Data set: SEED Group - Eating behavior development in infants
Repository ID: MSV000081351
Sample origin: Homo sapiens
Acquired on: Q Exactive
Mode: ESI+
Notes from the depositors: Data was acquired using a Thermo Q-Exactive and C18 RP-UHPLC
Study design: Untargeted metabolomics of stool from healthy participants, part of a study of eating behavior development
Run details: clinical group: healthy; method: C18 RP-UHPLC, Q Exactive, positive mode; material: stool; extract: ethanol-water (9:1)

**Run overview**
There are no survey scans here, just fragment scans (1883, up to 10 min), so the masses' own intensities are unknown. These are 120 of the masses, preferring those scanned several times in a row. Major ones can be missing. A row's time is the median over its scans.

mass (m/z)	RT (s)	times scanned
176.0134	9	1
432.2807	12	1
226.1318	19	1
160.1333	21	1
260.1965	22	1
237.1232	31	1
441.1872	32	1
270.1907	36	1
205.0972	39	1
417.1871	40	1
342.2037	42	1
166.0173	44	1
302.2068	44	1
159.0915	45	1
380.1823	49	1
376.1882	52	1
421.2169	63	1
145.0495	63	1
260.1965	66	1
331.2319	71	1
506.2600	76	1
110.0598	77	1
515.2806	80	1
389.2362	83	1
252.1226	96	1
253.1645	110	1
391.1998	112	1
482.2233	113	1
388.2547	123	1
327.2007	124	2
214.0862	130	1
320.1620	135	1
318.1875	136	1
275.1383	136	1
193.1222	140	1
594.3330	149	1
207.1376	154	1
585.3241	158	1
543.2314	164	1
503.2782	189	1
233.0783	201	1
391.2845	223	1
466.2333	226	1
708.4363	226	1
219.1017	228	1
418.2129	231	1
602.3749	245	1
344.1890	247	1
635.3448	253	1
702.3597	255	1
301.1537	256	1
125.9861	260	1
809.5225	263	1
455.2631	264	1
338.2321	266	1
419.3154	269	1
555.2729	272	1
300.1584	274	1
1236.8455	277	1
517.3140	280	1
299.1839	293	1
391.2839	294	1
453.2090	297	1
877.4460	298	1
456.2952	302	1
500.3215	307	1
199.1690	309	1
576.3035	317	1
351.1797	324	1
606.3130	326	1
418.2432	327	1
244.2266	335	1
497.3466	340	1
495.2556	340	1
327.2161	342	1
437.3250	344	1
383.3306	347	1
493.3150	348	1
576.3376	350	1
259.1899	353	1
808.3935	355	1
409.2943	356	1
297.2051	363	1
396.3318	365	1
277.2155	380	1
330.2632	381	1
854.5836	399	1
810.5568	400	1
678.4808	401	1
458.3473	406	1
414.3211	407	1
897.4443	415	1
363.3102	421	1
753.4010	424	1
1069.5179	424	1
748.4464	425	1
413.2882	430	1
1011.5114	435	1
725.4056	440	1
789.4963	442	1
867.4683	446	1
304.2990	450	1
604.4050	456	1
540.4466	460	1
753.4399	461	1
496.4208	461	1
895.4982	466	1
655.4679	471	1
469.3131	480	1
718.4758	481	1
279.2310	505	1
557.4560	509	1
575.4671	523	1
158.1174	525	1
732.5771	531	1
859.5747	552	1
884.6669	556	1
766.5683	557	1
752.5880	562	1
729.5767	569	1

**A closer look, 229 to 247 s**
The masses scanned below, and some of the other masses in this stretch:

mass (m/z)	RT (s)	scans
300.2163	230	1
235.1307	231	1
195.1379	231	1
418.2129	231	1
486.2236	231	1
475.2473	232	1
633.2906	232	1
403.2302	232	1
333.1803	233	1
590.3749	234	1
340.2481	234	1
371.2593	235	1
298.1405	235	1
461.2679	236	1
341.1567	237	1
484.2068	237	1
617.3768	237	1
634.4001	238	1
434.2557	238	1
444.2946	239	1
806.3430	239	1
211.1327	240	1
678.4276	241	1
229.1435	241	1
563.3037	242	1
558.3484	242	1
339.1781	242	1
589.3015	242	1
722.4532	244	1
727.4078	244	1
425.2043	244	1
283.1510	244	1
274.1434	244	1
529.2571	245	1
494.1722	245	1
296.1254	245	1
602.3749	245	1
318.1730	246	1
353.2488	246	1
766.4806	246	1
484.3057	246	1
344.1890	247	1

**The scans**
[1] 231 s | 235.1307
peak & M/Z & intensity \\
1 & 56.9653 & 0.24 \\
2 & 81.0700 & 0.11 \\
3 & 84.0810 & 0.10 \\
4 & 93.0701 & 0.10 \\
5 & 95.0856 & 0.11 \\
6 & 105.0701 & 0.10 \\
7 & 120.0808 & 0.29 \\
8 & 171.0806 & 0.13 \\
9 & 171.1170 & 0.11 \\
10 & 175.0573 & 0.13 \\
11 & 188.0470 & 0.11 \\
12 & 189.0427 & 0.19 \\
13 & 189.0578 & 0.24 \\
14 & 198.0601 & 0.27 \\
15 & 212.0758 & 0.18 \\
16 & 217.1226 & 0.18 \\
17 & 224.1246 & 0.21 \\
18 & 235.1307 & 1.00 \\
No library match. No confident formula. Fragments with one fitting formula: 95.0856 C7H11+, 93.0701 C7H9+, 84.0810 C5H10N+, 81.0700 C6H9+. Commonly read as 84.0810 (lysine or pipecolate immonium), though other structures fit.

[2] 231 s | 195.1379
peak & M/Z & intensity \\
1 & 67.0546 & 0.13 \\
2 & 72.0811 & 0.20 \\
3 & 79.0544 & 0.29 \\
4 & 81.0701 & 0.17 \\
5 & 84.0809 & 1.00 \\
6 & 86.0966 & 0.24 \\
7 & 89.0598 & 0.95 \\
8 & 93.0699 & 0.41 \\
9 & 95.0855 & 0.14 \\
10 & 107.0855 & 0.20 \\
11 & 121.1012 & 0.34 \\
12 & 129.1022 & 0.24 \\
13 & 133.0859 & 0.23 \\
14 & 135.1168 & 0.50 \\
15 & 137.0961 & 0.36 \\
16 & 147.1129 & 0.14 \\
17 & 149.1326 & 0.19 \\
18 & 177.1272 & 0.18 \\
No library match. No confident formula. Mass differences fit H2O to 177.1272, CH2O2 to 149.1326, C2H4O2 to 135.1168. Fragments with one fitting formula: 149.1326 C11H17+, 135.1168 C10H15+, 107.0855 C8H11+, 95.0855 C7H11+, 93.0699 C7H9+, 89.0598 C4H9O2+, 86.0966 C5H12N+, 81.0701 C6H9+, 79.0544 C6H7+, 72.0811 C4H10N+, 67.0546 C5H7+. Commonly read as 89.0598 (polyethylene glycol unit), 86.0966 (leucine or isoleucine immonium), though other structures fit.

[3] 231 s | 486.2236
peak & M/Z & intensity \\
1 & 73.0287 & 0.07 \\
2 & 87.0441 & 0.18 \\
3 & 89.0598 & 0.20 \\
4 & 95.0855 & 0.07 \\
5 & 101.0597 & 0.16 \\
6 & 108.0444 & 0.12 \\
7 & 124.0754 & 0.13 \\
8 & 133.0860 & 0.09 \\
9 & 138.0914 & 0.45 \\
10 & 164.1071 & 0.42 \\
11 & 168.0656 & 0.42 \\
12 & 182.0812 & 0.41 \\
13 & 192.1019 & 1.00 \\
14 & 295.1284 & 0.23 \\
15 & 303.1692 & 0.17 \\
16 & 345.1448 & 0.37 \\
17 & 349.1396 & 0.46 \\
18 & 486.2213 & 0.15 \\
Ion C25H32N3O7+, likely [M+H]+ of C25H31N3O7; structure open. Estimated probability 0.75.
Fragment ions: 73.0287: C3H5O2+; 87.0441: C4H7O2+; 95.0855: C7H11+; 101.0597: C5H9O2+; 108.0444: C6H6NO+; 124.0754: C7H10NO+; 138.0914: C8H12NO+; 164.1071: C10H14NO+; 168.0656: C8H10NO3+; 182.0812: C9H12NO3+; 192.1019: C11H14NO2+; 295.1284: C14H19N2O5+; 303.1692: C17H23N2O3+; 345.1448: C18H21N2O5+; 349.1396: C17H21N2O6+; 486.2213: precursor

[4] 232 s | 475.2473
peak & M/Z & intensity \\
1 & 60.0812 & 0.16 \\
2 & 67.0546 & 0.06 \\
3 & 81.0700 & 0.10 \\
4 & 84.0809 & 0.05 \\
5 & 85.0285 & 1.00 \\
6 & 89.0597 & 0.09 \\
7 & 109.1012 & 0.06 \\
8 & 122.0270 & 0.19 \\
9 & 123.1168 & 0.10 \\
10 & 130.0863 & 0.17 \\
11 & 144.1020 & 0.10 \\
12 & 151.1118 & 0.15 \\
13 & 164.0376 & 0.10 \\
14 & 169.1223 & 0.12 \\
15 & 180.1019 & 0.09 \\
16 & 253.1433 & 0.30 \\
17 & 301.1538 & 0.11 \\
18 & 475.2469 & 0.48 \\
Ion C22H39N2O7S+, likely [M+H]+ of C22H38N2O7S; structure open. Estimated probability 0.78.
Fragment ions: 60.0812: C3H10N+; 67.0546: C5H7+; 81.0700: C6H9+; 84.0809: C5H10N+; 85.0285: C4H5O2+; 89.0597: C4H9O2+; 109.1012: C8H13+; 122.0270: C3H8NO2S+; 123.1168: C9H15+; 130.0863: C6H12NO2+; 144.1020: C7H14NO2+; 151.1118: C10H15O+; 164.0376: C5H10NO3S+; 169.1223: C10H17O2+; 180.1019: C10H14NO2+; 253.1433: C14H21O4+; 475.2469: precursor
Structure candidates for C22H38N2O7S [M+H]+, most likely first: CCCCCC=CC(CC(=O)OC(CC(=O)[O-])C[N+](C)(C)C)SCC(NC(C)=O)C(=O)O (in silico) 0.15; other 0.85

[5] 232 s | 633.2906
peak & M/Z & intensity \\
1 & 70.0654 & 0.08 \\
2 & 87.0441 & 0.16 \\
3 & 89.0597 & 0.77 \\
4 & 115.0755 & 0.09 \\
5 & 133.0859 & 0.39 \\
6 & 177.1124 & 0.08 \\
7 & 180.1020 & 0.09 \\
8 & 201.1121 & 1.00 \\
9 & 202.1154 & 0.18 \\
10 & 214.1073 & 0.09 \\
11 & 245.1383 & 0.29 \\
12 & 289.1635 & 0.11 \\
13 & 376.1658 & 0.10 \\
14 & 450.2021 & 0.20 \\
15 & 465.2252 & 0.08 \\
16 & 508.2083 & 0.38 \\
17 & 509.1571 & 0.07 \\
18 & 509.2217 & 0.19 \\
Tentative composition C34H41N4O8+. This spectrum alone may not be enough to confirm it. Estimated probability 0.62.
Fragment ions: 70.0654: C4H8N+; 87.0441: C4H7O2+; 115.0755: C6H11O2+; 180.1020: C10H14NO2+; 201.1121: C10H17O4+; 214.1073: C10H16NO4+; 289.1635: C14H25O6+; 376.1658: C22H22N3O3+; 450.2021: C25H28N3O5+; 508.2083: C27H30N3O7+; 509.2217: C32H31NO5+•

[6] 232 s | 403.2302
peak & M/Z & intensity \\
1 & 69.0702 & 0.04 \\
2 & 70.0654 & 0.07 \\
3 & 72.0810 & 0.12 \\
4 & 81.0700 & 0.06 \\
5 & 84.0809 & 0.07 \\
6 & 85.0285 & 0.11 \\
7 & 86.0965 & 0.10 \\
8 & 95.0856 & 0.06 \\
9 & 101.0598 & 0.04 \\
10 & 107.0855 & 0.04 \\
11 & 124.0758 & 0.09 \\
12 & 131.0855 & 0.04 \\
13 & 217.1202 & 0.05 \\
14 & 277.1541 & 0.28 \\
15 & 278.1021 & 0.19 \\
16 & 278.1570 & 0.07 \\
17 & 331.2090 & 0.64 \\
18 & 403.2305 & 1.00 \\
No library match. No confident formula. Fragments with one fitting formula: 131.0855 C10H11+, 107.0855 C8H11+, 95.0856 C7H11+, 86.0965 C5H12N+, 85.0285 C4H5O2+, 84.0809 C5H10N+, 81.0700 C6H9+, 72.0810 C4H10N+, 70.0654 C4H8N+, 69.0702 C5H9+. Commonly read as 86.0965 (leucine or isoleucine immonium), though other structures fit.

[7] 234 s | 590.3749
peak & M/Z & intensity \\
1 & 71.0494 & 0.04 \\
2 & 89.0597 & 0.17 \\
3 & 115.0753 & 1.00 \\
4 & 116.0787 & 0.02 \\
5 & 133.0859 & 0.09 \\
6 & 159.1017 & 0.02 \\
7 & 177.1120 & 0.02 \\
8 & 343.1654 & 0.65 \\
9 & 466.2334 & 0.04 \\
Ion C26H56NO13+, likely [M+NH4]+ of C26H52O13; structure open. Estimated probability 0.91.
Fragment ions: 89.0597: C4H9O2+; 115.0753: C6H11O2+; 133.0859: C6H13O3+
Structure candidates for C26H52O13 [M+NH4]+, most likely first: CCCC(=O)OCCOCCOCCOCCOCCOCCOCCOCCOCCOCCOCCO 0.34; C=COCCOCCOCCOCCOCCOCCOCCOCCOCCOCCOCCOCCO 0.09; CC(C)C(=O)OCCOCCOCCOCCOCCOCCOCCOCCOCCOCCOCCO (in silico) 0.04; other 0.53

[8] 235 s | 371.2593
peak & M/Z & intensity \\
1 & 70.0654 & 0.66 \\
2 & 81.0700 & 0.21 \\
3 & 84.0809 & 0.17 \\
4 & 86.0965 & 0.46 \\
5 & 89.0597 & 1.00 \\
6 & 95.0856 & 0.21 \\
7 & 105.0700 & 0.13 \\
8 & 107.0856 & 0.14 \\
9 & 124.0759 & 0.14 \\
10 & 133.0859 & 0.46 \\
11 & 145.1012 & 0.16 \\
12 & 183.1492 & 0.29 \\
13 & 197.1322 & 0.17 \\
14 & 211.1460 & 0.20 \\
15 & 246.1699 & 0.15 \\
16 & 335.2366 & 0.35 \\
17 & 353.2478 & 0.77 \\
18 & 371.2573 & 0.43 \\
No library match. No confident formula. Mass differences fit H2O to 353.2478. Fragments with one fitting formula: 145.1012 C11H13+, 124.0759 C7H10NO+, 107.0856 C8H11+, 105.0700 C8H9+, 95.0856 C7H11+, 89.0597 C4H9O2+, 86.0965 C5H12N+, 84.0809 C5H10N+, 81.0700 C6H9+, 70.0654 C4H8N+. Commonly read as 89.0597 (polyethylene glycol unit), 86.0965 (leucine or isoleucine immonium), 84.0809 (lysine or pipecolate immonium), though other structures fit.

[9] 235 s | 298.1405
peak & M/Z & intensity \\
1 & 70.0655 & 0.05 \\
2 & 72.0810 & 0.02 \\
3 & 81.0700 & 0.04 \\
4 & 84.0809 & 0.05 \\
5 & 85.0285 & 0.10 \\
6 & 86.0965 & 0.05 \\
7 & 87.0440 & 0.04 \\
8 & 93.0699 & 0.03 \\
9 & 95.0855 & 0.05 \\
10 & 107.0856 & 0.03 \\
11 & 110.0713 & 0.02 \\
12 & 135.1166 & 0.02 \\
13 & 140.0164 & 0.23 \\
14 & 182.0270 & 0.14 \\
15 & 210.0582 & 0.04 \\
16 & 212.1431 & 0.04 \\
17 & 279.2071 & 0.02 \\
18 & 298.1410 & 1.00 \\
Ion C16H21NNaO3+, likely [M+Na]+ of C16H21NO3; structure open. This ion alone may not settle the call. Estimated probability 0.88.
Fragment ions: 70.0655: C4H8N+; 72.0810: C4H10N+; 81.0700: C6H9+; 84.0809: C5H10N+; 85.0285: C4H5O2+; 86.0965: C5H12N+; 87.0440: C4H7O2+; 93.0699: C7H9+; 95.0855: C7H11+; 107.0856: C8H11+; 135.1166: C10H15+; 212.1431: C15H18N+ loss of CH3NaO3; 298.1410: precursor

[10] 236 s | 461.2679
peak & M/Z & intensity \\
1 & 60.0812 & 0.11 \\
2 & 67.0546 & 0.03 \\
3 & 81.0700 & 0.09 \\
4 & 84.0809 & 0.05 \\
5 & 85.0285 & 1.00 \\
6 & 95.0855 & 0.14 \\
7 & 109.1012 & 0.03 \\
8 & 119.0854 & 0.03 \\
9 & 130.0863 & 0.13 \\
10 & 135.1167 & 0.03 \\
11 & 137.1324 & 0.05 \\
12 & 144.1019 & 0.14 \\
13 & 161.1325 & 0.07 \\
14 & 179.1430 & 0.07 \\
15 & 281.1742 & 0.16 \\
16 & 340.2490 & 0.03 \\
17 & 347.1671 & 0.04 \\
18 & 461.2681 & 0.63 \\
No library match. Formula candidates: C22H41N2O6S+, score 0.26. Fragments with one fitting formula: 161.1325 C12H17+, 95.0855 C7H11+, 85.0285 C4H5O2+, 81.0700 C6H9+, 60.0812 C3H10N+. Commonly read as 85.0285 (the acylcarnitine marker), though other structures fit.

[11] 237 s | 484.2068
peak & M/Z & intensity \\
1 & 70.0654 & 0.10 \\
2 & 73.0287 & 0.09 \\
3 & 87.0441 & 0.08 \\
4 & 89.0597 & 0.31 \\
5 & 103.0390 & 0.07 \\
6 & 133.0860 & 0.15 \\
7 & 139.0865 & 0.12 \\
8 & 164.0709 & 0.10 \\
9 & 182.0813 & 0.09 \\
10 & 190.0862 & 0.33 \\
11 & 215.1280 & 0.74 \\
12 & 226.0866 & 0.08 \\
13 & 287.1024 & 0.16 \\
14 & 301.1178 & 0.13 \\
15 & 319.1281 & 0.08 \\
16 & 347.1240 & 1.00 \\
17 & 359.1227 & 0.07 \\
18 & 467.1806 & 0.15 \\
Ion C25H30N3O7+, likely [M+H]+ of C25H29N3O7; structure open. Estimated probability 0.81.
Fragment ions: 70.0654: C4H8N+; 73.0287: C3H5O2+; 87.0441: C4H7O2+; 103.0390: C4H7O3+; 139.0865: C7H11N2O+; 164.0709: C9H10NO2+; 182.0813: C9H12NO3+; 190.0862: C11H12NO2+; 215.1280: C11H19O4+; 226.0866: C14H12NO2+; 287.1024: C15H15N2O4+; 301.1178: C16H17N2O4+; 319.1281: C16H19N2O5+; 347.1240: C17H19N2O6+; 359.1227: C18H19N2O6+; 467.1806: C25H27N2O7+ loss of NH3

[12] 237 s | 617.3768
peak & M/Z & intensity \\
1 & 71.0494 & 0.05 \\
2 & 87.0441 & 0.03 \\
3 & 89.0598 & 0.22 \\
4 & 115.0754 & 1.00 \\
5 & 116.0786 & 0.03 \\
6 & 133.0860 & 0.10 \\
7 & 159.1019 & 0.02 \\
Tentative composition C28H57O14+. This ion alone may not settle the call. Estimated probability 0.56.
Fragment ions: 71.0494: C4H7O+; 89.0598: C4H9O2+; 115.0754: C6H11O2+; 133.0860: C6H13O3+

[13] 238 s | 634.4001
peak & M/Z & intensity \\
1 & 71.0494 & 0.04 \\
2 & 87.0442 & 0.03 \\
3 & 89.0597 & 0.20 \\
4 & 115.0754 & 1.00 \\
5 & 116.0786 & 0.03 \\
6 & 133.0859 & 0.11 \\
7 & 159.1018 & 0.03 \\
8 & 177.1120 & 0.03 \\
Ion C28H60NO14+, likely [M+NH4]+ of C28H56O14; structure open. Estimated probability 0.97.
Fragment ions: 89.0597: C4H9O2+; 115.0754: C6H11O2+; 133.0859: C6H13O3+
Structure candidates for C28H56O14 [M+NH4]+, most likely first: CCCC(=O)OCCOCCOCCOCCOCCOCCOCCOCCOCCOCCOCCOCCO 0.28; O=C(O)CCCCCOCCOCCOCCOCCOCCOCCOCCOCCOCCOCCOCCO (in silico) 0.04; other 0.68

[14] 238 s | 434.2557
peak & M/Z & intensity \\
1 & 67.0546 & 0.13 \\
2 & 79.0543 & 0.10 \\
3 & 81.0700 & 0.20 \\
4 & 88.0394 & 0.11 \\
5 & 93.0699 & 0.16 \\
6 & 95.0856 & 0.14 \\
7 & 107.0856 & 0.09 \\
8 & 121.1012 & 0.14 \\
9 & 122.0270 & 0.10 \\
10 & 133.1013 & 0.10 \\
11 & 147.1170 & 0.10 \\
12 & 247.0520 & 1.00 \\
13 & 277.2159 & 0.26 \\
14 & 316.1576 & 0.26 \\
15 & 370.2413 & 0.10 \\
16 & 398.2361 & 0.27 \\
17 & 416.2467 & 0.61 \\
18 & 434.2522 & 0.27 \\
Ion C21H40NO6S+, likely [M+H]+ of C21H39NO6S; structure open. Estimated probability 0.84.
Fragment ions: 67.0546: C5H7+; 79.0543: C6H7+; 81.0700: C6H9+; 88.0394: C3H6NO2+; 93.0699: C7H9+; 95.0856: C7H11+; 107.0856: C8H11+; 122.0270: C3H8NO2S+; 133.1013: C10H13+; 147.1170: C11H15+; 247.0520: C9H13NO5S+•; 277.2159: C18H29O2+; 316.1576: C15H26NO4S+; 370.2413: C20H36NO3S+ loss of CH2O2 + H2O; 398.2361: C21H36NO4S+ loss of 2 H2O; 416.2467: C21H38NO5S+ loss of H2O; 434.2522: precursor

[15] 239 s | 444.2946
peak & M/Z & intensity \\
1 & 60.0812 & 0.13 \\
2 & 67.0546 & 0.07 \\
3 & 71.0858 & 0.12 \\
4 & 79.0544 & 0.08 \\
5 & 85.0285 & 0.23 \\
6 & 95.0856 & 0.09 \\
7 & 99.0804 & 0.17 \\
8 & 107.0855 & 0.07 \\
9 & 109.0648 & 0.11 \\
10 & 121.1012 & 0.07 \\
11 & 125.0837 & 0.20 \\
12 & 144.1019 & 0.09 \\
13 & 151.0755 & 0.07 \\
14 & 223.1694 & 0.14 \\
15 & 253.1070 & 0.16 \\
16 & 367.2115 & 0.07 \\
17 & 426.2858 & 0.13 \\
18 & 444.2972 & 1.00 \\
Ion C23H42NO7+, likely [M+H]+ of C23H41NO7; structure open. Estimated probability 0.79. Class: Fatty Acyls.
Fragment ions: 60.0812: C3H10N+; 67.0546: C5H7+; 71.0858: C5H11+; 79.0544: C6H7+; 85.0285: C4H5O2+; 95.0856: C7H11+; 99.0804: C6H11O+; 107.0855: C8H11+; 109.0648: C7H9O+; 144.1019: C7H14NO2+; 151.0755: C9H11O2+; 223.1694: C14H23O2+; 367.2115: C20H31O6+; 426.2858: C23H40NO6+ loss of H2O; 444.2972: precursor

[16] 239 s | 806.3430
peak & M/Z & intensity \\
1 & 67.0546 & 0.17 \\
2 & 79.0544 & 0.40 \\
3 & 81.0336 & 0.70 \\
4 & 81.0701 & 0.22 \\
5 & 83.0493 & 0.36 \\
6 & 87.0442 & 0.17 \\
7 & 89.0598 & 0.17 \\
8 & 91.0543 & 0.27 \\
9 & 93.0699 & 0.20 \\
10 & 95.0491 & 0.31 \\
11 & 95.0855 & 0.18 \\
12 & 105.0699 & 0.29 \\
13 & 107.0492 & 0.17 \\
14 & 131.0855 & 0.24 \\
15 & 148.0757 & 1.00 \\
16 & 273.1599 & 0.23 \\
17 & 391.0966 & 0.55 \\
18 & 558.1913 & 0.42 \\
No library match. No confident formula. Fragments with one fitting formula: 131.0855 C10H11+, 105.0699 C8H9+, 95.0855 C7H11+, 93.0699 C7H9+, 91.0543 C7H7+, 89.0598 C4H9O2+, 87.0442 C4H7O2+, 83.0493 C5H7O+, 81.0701 C6H9+, 81.0336 C5H5O+, 79.0544 C6H7+, 67.0546 C5H7+. Commonly read as 91.0543 (benzyl or tropylium), 89.0598 (polyethylene glycol unit), though other structures fit.

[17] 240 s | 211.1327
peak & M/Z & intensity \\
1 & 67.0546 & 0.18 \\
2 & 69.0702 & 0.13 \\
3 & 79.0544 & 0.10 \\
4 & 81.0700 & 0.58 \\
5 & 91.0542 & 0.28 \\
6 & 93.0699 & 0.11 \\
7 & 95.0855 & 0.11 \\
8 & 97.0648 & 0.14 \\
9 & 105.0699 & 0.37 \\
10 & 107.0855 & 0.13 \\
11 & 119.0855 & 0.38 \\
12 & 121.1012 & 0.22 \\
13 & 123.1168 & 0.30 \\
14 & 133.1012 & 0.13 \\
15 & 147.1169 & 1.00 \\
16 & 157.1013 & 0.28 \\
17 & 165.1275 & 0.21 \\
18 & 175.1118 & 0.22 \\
Tentatively the lipid FA 12:2;O2 (C12H20O4, [M+H-H2O]+). Estimated probability 0.51.
Fragment ions: 67.0546: C5H7+; 69.0702: C5H9+; 79.0544: C6H7+; 81.0700: C6H9+; 91.0542: C7H7+; 93.0699: C7H9+; 95.0855: C7H11+; 97.0648: C6H9O+; 105.0699: C8H9+; 107.0855: C8H11+; 119.0855: C9H11+ loss of C3H8O3; 123.1168: C9H15+ loss of C3H4O3; 133.1012: C10H13+ loss of C2H6O3; 147.1169: C11H15+ loss of CH2O2 + H2O; 157.1013: C12H13+ loss of 3 H2O; 165.1275: C11H17O+ loss of CH2O2; 175.1118: C12H15O+ loss of 2 H2O

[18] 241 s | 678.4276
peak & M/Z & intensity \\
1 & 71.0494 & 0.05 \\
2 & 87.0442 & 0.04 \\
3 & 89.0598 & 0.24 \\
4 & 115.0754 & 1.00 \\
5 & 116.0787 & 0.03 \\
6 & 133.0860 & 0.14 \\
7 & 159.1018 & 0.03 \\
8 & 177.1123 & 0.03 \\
Ion C30H64NO15+, likely [M+NH4]+ of C30H60O15; structure open. Estimated probability 0.99.
Fragment ions: 71.0494: C4H7O+; 89.0598: C4H9O2+; 115.0754: C6H11O2+; 133.0860: C6H13O3+
Structure candidates for C30H60O15 [M+NH4]+, most likely first: CCCC(=O)OCCOCCOCCOCCOCCOCCOCCOCCOCCOCCOCCOCCOCCO (in silico) 0.14; C=COCCOCCOCCOCCOCCOCCOCCOCCOCCOCCOCCOCCOCCOCCO 0.11; CC(C)C(=O)OCCOCCOCCOCCOCCOCCOCCOCCOCCOCCOCCOCCOCCO (in silico) 0.04; other 0.71

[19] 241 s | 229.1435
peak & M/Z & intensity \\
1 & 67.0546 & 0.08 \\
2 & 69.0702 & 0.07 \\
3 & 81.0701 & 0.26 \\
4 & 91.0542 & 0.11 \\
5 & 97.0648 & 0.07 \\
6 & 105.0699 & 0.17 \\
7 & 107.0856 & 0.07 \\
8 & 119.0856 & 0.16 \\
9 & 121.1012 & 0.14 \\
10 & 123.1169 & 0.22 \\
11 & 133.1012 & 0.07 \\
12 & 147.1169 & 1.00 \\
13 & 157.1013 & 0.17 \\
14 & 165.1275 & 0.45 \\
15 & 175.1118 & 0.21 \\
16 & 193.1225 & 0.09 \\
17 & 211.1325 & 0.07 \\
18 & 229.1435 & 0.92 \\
Appears at about the same time as scan 17, and together they fit one molecule, C12H20O4, as [M+H-H2O]+ there and [M+H]+ here. FA 12:2;O2, C12H20O4, [M+H]+ (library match). Only the carbons, unsaturation and extra oxygens of the chain are known.
Fragment ions: 67.0546: C5H7+; 69.0702: C5H9+; 81.0701: C6H9+; 91.0542: C7H7+; 97.0648: C6H9O+; 105.0699: C8H9+; 107.0856: C8H11+; 119.0856: C9H11+; 123.1169: C9H15+; 133.1012: C10H13+; 147.1169: C11H15+; 157.1013: C12H13+; 165.1275: C11H17O+ loss of CH2O2 + H2O; 175.1118: C12H15O+ loss of 3 H2O; 193.1225: C12H17O2+ loss of 2 H2O; 229.1435: precursor

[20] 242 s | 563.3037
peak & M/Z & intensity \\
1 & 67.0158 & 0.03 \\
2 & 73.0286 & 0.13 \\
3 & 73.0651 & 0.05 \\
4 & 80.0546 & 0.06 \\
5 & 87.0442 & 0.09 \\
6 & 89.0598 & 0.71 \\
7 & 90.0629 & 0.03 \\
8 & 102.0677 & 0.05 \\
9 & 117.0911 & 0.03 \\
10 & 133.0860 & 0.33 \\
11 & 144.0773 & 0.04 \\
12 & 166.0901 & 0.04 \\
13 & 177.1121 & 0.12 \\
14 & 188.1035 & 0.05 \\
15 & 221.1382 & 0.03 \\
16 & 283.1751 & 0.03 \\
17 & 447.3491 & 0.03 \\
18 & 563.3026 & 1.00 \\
Ion C25H48NaO12+, likely [M+Na]+ of C25H48O12; structure open. This ion alone may not settle the call. Estimated probability 0.80.
Fragment ions: 67.0158: C2H4NaO+; 73.0286: C3H5O2+; 73.0651: C4H9O+; 87.0442: C4H7O2+; 89.0598: C4H9O2+; 117.0911: C6H13O2+; 133.0860: C6H13O3+; 177.1121: C8H17O4+; 221.1382: C10H21O5+; 283.1751: C12H27O7+; 563.3026: precursor

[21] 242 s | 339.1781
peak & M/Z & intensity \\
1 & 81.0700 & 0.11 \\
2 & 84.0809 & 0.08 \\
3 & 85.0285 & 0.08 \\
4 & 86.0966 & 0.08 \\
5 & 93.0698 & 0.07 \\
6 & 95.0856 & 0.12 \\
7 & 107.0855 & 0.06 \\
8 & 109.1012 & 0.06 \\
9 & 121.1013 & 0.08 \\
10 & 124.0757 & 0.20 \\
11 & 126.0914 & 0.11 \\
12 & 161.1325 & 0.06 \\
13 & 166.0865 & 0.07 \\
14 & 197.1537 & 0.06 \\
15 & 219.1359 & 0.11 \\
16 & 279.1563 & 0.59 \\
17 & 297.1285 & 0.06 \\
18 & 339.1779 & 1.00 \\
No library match. No confident formula. Mass differences fit C2H4O2 to 279.1563. Fragments with one fitting formula: 161.1325 C12H17+, 126.0914 C7H12NO+, 109.1012 C8H13+, 107.0855 C8H11+, 95.0856 C7H11+, 93.0698 C7H9+, 86.0966 C5H12N+, 85.0285 C4H5O2+, 84.0809 C5H10N+, 81.0700 C6H9+.

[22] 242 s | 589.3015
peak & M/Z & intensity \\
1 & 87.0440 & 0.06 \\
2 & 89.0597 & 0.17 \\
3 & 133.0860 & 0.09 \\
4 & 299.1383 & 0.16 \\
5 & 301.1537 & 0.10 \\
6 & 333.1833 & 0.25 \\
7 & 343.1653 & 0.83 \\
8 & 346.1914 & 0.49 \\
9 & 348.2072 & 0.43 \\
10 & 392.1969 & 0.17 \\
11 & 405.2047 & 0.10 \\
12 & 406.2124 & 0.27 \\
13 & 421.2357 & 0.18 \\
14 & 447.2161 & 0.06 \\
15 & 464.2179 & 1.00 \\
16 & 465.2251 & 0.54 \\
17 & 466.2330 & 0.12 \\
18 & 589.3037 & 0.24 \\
Ion C33H41N4O6+, likely [M+H]+ of C33H40N4O6; structure open. Estimated probability 0.96.
Fragment ions: 87.0440: C4H7O2+; 299.1383: C17H19N2O3+; 301.1537: C17H21N2O3+; 343.1653: C19H23N2O4+; 346.1914: C22H24N3O+; 348.2072: C22H26N3O+; 392.1969: C23H26N3O3+; 406.2124: C24H28N3O3+; 447.2161: C28H31O5+; 464.2179: C26H30N3O5+; 465.2251: C28H33O6+; 466.2330: C26H32N3O5+; 589.3037: precursor
Structure candidates for C33H40N4O6 [M+H]+, most likely first: C=CC1=C(C)C(CC2=NC(=Cc3[nH]c(CC4NC(=O)C(C)=C4CC)c(C)c3CCC(=O)O)C(CCC(=O)O)=C2C)NC1=O 0.50; other 0.50

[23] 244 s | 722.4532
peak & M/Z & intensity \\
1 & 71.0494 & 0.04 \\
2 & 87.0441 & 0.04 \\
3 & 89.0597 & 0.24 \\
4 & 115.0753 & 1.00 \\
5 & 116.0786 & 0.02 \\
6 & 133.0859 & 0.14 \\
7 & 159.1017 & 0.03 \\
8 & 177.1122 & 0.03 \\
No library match. Formula candidates: C32H68NO16+, score 0.21. Fragments with one fitting formula: 89.0597 C4H9O2+. Commonly read as 89.0597 (polyethylene glycol unit), though other structures fit.

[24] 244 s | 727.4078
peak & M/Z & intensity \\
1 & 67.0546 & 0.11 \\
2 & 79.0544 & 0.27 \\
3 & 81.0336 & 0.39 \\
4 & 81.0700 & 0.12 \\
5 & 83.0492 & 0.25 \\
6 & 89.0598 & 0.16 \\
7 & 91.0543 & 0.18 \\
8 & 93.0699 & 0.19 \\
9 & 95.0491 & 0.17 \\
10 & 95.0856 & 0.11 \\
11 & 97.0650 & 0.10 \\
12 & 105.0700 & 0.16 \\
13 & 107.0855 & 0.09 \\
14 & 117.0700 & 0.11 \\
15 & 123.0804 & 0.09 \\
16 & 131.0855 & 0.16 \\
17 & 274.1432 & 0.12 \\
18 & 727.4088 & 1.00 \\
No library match. No confident formula. Fragments with one fitting formula: 131.0855 C10H11+, 117.0700 C9H9+, 107.0855 C8H11+, 105.0700 C8H9+, 97.0650 C6H9O+, 95.0856 C7H11+, 93.0699 C7H9+, 91.0543 C7H7+, 89.0598 C4H9O2+, 81.0700 C6H9+, 81.0336 C5H5O+, 79.0544 C6H7+, 67.0546 C5H7+. Commonly read as 91.0543 (benzyl or tropylium), 89.0598 (polyethylene glycol unit), though other structures fit.

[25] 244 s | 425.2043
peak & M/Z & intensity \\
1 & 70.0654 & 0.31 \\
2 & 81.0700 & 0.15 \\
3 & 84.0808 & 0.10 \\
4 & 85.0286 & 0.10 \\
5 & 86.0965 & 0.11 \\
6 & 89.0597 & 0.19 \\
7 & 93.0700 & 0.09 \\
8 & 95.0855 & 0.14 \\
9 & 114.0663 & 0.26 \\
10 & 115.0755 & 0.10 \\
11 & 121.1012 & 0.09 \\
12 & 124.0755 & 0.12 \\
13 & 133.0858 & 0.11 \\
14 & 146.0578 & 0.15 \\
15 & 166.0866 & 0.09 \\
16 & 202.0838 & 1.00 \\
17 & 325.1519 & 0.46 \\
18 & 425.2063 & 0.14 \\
Tentative composition C24H29N2O5+. This spectrum alone may not be enough to confirm it. Estimated probability 0.64.
Fragment ions: 70.0654: C4H8N+; 81.0700: C6H9+; 84.0808: C5H10N+; 85.0286: C4H5O2+; 86.0965: C5H12N+; 93.0700: C7H9+; 95.0855: C7H11+; 115.0755: C6H11O2+; 124.0755: C7H10NO+; 166.0866: C9H12NO2+; 425.2063: precursor
Structure candidates for C24H28N2O5 [M+H]+, most likely first: COc1cc(C=CC(=O)NCCCCCNC(=O)C=Cc2ccc(O)cc2)ccc1O (in silico) 0.12; other 0.88

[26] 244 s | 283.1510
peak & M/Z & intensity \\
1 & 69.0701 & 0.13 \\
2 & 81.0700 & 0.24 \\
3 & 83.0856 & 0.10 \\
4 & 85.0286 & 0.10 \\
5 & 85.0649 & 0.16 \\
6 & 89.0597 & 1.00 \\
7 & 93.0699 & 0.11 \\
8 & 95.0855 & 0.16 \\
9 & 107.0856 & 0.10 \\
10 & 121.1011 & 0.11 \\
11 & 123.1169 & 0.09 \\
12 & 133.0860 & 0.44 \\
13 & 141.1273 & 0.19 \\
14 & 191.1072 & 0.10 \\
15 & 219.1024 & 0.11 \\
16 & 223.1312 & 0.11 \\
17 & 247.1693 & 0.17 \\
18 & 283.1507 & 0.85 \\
Tentative composition C13H24NaO5+. Estimated probability 0.83.
Fragment ions: 69.0701: C5H9+; 81.0700: C6H9+; 83.0856: C6H11+; 85.0286: C4H5O2+; 85.0649: C5H9O+; 89.0597: C4H9O2+; 93.0699: C7H9+; 95.0855: C7H11+; 107.0856: C8H11+; 123.1169: C9H15+; 133.0860: C6H13O3+; 141.1273: C9H17O+; 191.1072: C12H15O2+; 223.1312: C11H20NaO3+ loss of C2H4O2; 283.1507: precursor

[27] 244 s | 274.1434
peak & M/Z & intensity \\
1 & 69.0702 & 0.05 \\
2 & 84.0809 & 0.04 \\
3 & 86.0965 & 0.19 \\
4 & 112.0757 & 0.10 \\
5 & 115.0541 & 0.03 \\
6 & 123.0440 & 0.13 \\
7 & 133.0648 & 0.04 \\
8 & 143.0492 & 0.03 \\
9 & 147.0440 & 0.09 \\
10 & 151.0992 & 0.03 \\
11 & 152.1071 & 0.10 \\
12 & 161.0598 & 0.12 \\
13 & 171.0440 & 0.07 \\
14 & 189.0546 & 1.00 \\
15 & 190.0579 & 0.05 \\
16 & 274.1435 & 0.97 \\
The ion is C16H20NO3+. Estimated probability 1.00.
Fragment ions: 69.0702: C5H9+; 84.0809: C5H10N+; 86.0965: C5H12N+; 112.0757: C6H10NO+; 123.0440: C7H7O2+; 133.0648: C9H9O+; 147.0440: C9H7O2+; 152.1071: C9H14NO+; 161.0598: C10H9O2+; 171.0440: C11H7O2+; 189.0546: C11H9O3+ loss of C5H11N; 274.1435: precursor

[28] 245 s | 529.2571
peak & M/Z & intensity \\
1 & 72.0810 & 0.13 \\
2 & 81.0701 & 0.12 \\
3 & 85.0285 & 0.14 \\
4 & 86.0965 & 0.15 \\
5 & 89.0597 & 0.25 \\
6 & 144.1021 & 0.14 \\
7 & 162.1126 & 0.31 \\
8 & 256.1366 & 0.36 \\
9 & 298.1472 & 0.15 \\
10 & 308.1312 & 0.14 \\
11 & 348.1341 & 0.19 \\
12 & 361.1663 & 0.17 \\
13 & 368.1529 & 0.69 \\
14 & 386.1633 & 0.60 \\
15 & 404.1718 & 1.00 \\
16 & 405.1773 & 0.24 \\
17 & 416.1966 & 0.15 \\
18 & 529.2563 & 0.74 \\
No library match. Formula candidates: C25H41N2O8S+, score 0.13. Fragments with one fitting formula: 162.1126 C7H16NO3+, 144.1021 C7H14NO2+, 89.0597 C4H9O2+, 86.0965 C5H12N+, 85.0285 C4H5O2+, 81.0701 C6H9+, 72.0810 C4H10N+. Commonly read as 89.0597 (polyethylene glycol unit), though other structures fit.

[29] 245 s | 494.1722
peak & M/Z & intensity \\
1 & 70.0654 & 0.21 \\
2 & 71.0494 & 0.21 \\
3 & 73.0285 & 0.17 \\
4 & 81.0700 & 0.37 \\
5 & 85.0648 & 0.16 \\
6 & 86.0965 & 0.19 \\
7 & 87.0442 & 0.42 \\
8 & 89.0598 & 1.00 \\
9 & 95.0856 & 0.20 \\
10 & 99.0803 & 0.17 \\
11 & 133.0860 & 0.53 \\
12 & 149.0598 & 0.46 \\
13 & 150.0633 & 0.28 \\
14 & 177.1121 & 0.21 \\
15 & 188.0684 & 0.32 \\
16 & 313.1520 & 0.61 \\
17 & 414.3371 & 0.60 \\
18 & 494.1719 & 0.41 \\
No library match. No confident formula. Fragments with one fitting formula: 95.0856 C7H11+, 89.0598 C4H9O2+, 87.0442 C4H7O2+, 86.0965 C5H12N+, 81.0700 C6H9+, 73.0285 C3H5O2+, 71.0494 C4H7O+, 70.0654 C4H8N+. Commonly read as 89.0598 (polyethylene glycol unit), 86.0965 (leucine or isoleucine immonium), 70.0654 (proline immonium), though other structures fit.

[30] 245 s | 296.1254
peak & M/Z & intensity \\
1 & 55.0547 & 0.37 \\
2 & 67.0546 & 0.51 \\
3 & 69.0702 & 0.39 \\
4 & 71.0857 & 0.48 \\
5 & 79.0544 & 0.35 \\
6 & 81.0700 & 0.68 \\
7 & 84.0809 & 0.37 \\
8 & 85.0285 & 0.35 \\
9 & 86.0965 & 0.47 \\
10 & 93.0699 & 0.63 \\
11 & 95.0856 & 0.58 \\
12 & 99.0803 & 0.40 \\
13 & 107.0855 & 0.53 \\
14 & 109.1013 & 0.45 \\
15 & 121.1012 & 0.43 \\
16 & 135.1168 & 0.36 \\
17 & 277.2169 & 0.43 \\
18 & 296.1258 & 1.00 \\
Ion C16H19NNaO3+, likely [M+Na]+ of C16H19NO3; structure open. This ion alone may not settle the call. Estimated probability 0.82.
Fragment ions: 55.0547: C4H7+; 67.0546: C5H7+; 69.0702: C5H9+; 71.0857: C5H11+; 79.0544: C6H7+; 81.0700: C6H9+; 84.0809: C5H10N+; 85.0285: C4H5O2+; 86.0965: C5H12N+; 93.0699: C7H9+; 95.0856: C7H11+; 99.0803: C6H11O+; 107.0855: C8H11+; 109.1013: C8H13+; 135.1168: C10H15+; 296.1258: precursor

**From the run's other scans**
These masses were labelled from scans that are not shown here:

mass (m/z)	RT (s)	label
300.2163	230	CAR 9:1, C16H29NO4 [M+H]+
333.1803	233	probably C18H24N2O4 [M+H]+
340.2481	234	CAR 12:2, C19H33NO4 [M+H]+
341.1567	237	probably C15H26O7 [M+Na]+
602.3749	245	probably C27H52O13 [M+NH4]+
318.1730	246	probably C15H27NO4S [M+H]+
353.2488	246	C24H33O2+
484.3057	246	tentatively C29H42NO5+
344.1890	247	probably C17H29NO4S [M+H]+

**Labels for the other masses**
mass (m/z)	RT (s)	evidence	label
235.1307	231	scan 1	unlabelled
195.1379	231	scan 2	unlabelled
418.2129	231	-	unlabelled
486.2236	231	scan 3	probably C25H31N3O7 [M+H]+
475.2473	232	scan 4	probably C22H38N2O7S [M+H]+
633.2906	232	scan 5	tentatively C34H41N4O8+
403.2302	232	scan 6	unlabelled
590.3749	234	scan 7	probably C26H52O13 [M+NH4]+, in a PEG-type series, so probably a contaminant
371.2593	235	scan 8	unlabelled
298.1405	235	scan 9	probably C16H21NO3 [M+Na]+
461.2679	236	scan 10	unlabelled
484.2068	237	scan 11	probably C25H29N3O7 [M+H]+
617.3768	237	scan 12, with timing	probably [M+H]+ of the molecule that gives 634.4001 (C28H56O14), in a PEG-type series, so probably a contaminant
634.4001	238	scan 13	probably C28H56O14 [M+NH4]+, in a PEG-type series, so probably a contaminant
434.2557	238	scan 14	probably C21H39NO6S [M+H]+
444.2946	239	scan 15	probably C23H41NO7 [M+H]+
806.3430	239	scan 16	unlabelled
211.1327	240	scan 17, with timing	probably [M+H-H2O]+ of the molecule that gives 229.1435 (putatively FA 12:2;O2)
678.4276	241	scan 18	probably C30H60O15 [M+NH4]+, in a PEG-type series, so probably a contaminant
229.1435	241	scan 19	putatively FA 12:2;O2, C12H20O4 [M+H]+
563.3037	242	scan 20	probably C25H48O12 [M+Na]+
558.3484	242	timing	probably [M+NH4]+ of the molecule that gives 563.3037 (C25H48O12)
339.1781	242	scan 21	unlabelled
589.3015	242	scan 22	probably C33H40N4O6 [M+H]+
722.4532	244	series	likely an ethoxylated polymer, one of a series with steps of C2H4O
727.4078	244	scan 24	unlabelled
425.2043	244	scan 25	tentatively C24H29N2O5+
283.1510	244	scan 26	tentatively C13H24NaO5+
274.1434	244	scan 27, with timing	probably [M+H]+ of the molecule that gives 296.1254 (C16H19NO3)
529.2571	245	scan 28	unlabelled
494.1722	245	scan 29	unlabelled
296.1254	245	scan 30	probably C16H19NO3 [M+Na]+
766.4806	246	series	likely an ethoxylated polymer, one of a series with steps of C2H4O

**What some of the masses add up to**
- At 238 s, 2 masses probably come from one molecule, C28H56O14, in a PEG-type series, so probably a contaminant: 634.4001 [M+NH4]+ and 617.3768 [M+H]+.
- At 241 s, 2 masses probably come from one molecule, putatively FA 12:2;O2 (C12H20O4): 229.1435 [M+H]+ and 211.1327 [M+H-H2O]+.
- At 242 s, 2 masses probably come from one molecule, C25H48O12: 563.3037 [M+Na]+ and 558.3484 [M+NH4]+.
- At 245 s, 2 masses probably come from one molecule, C16H19NO3: 296.1254 [M+Na]+ and 274.1434 [M+H]+.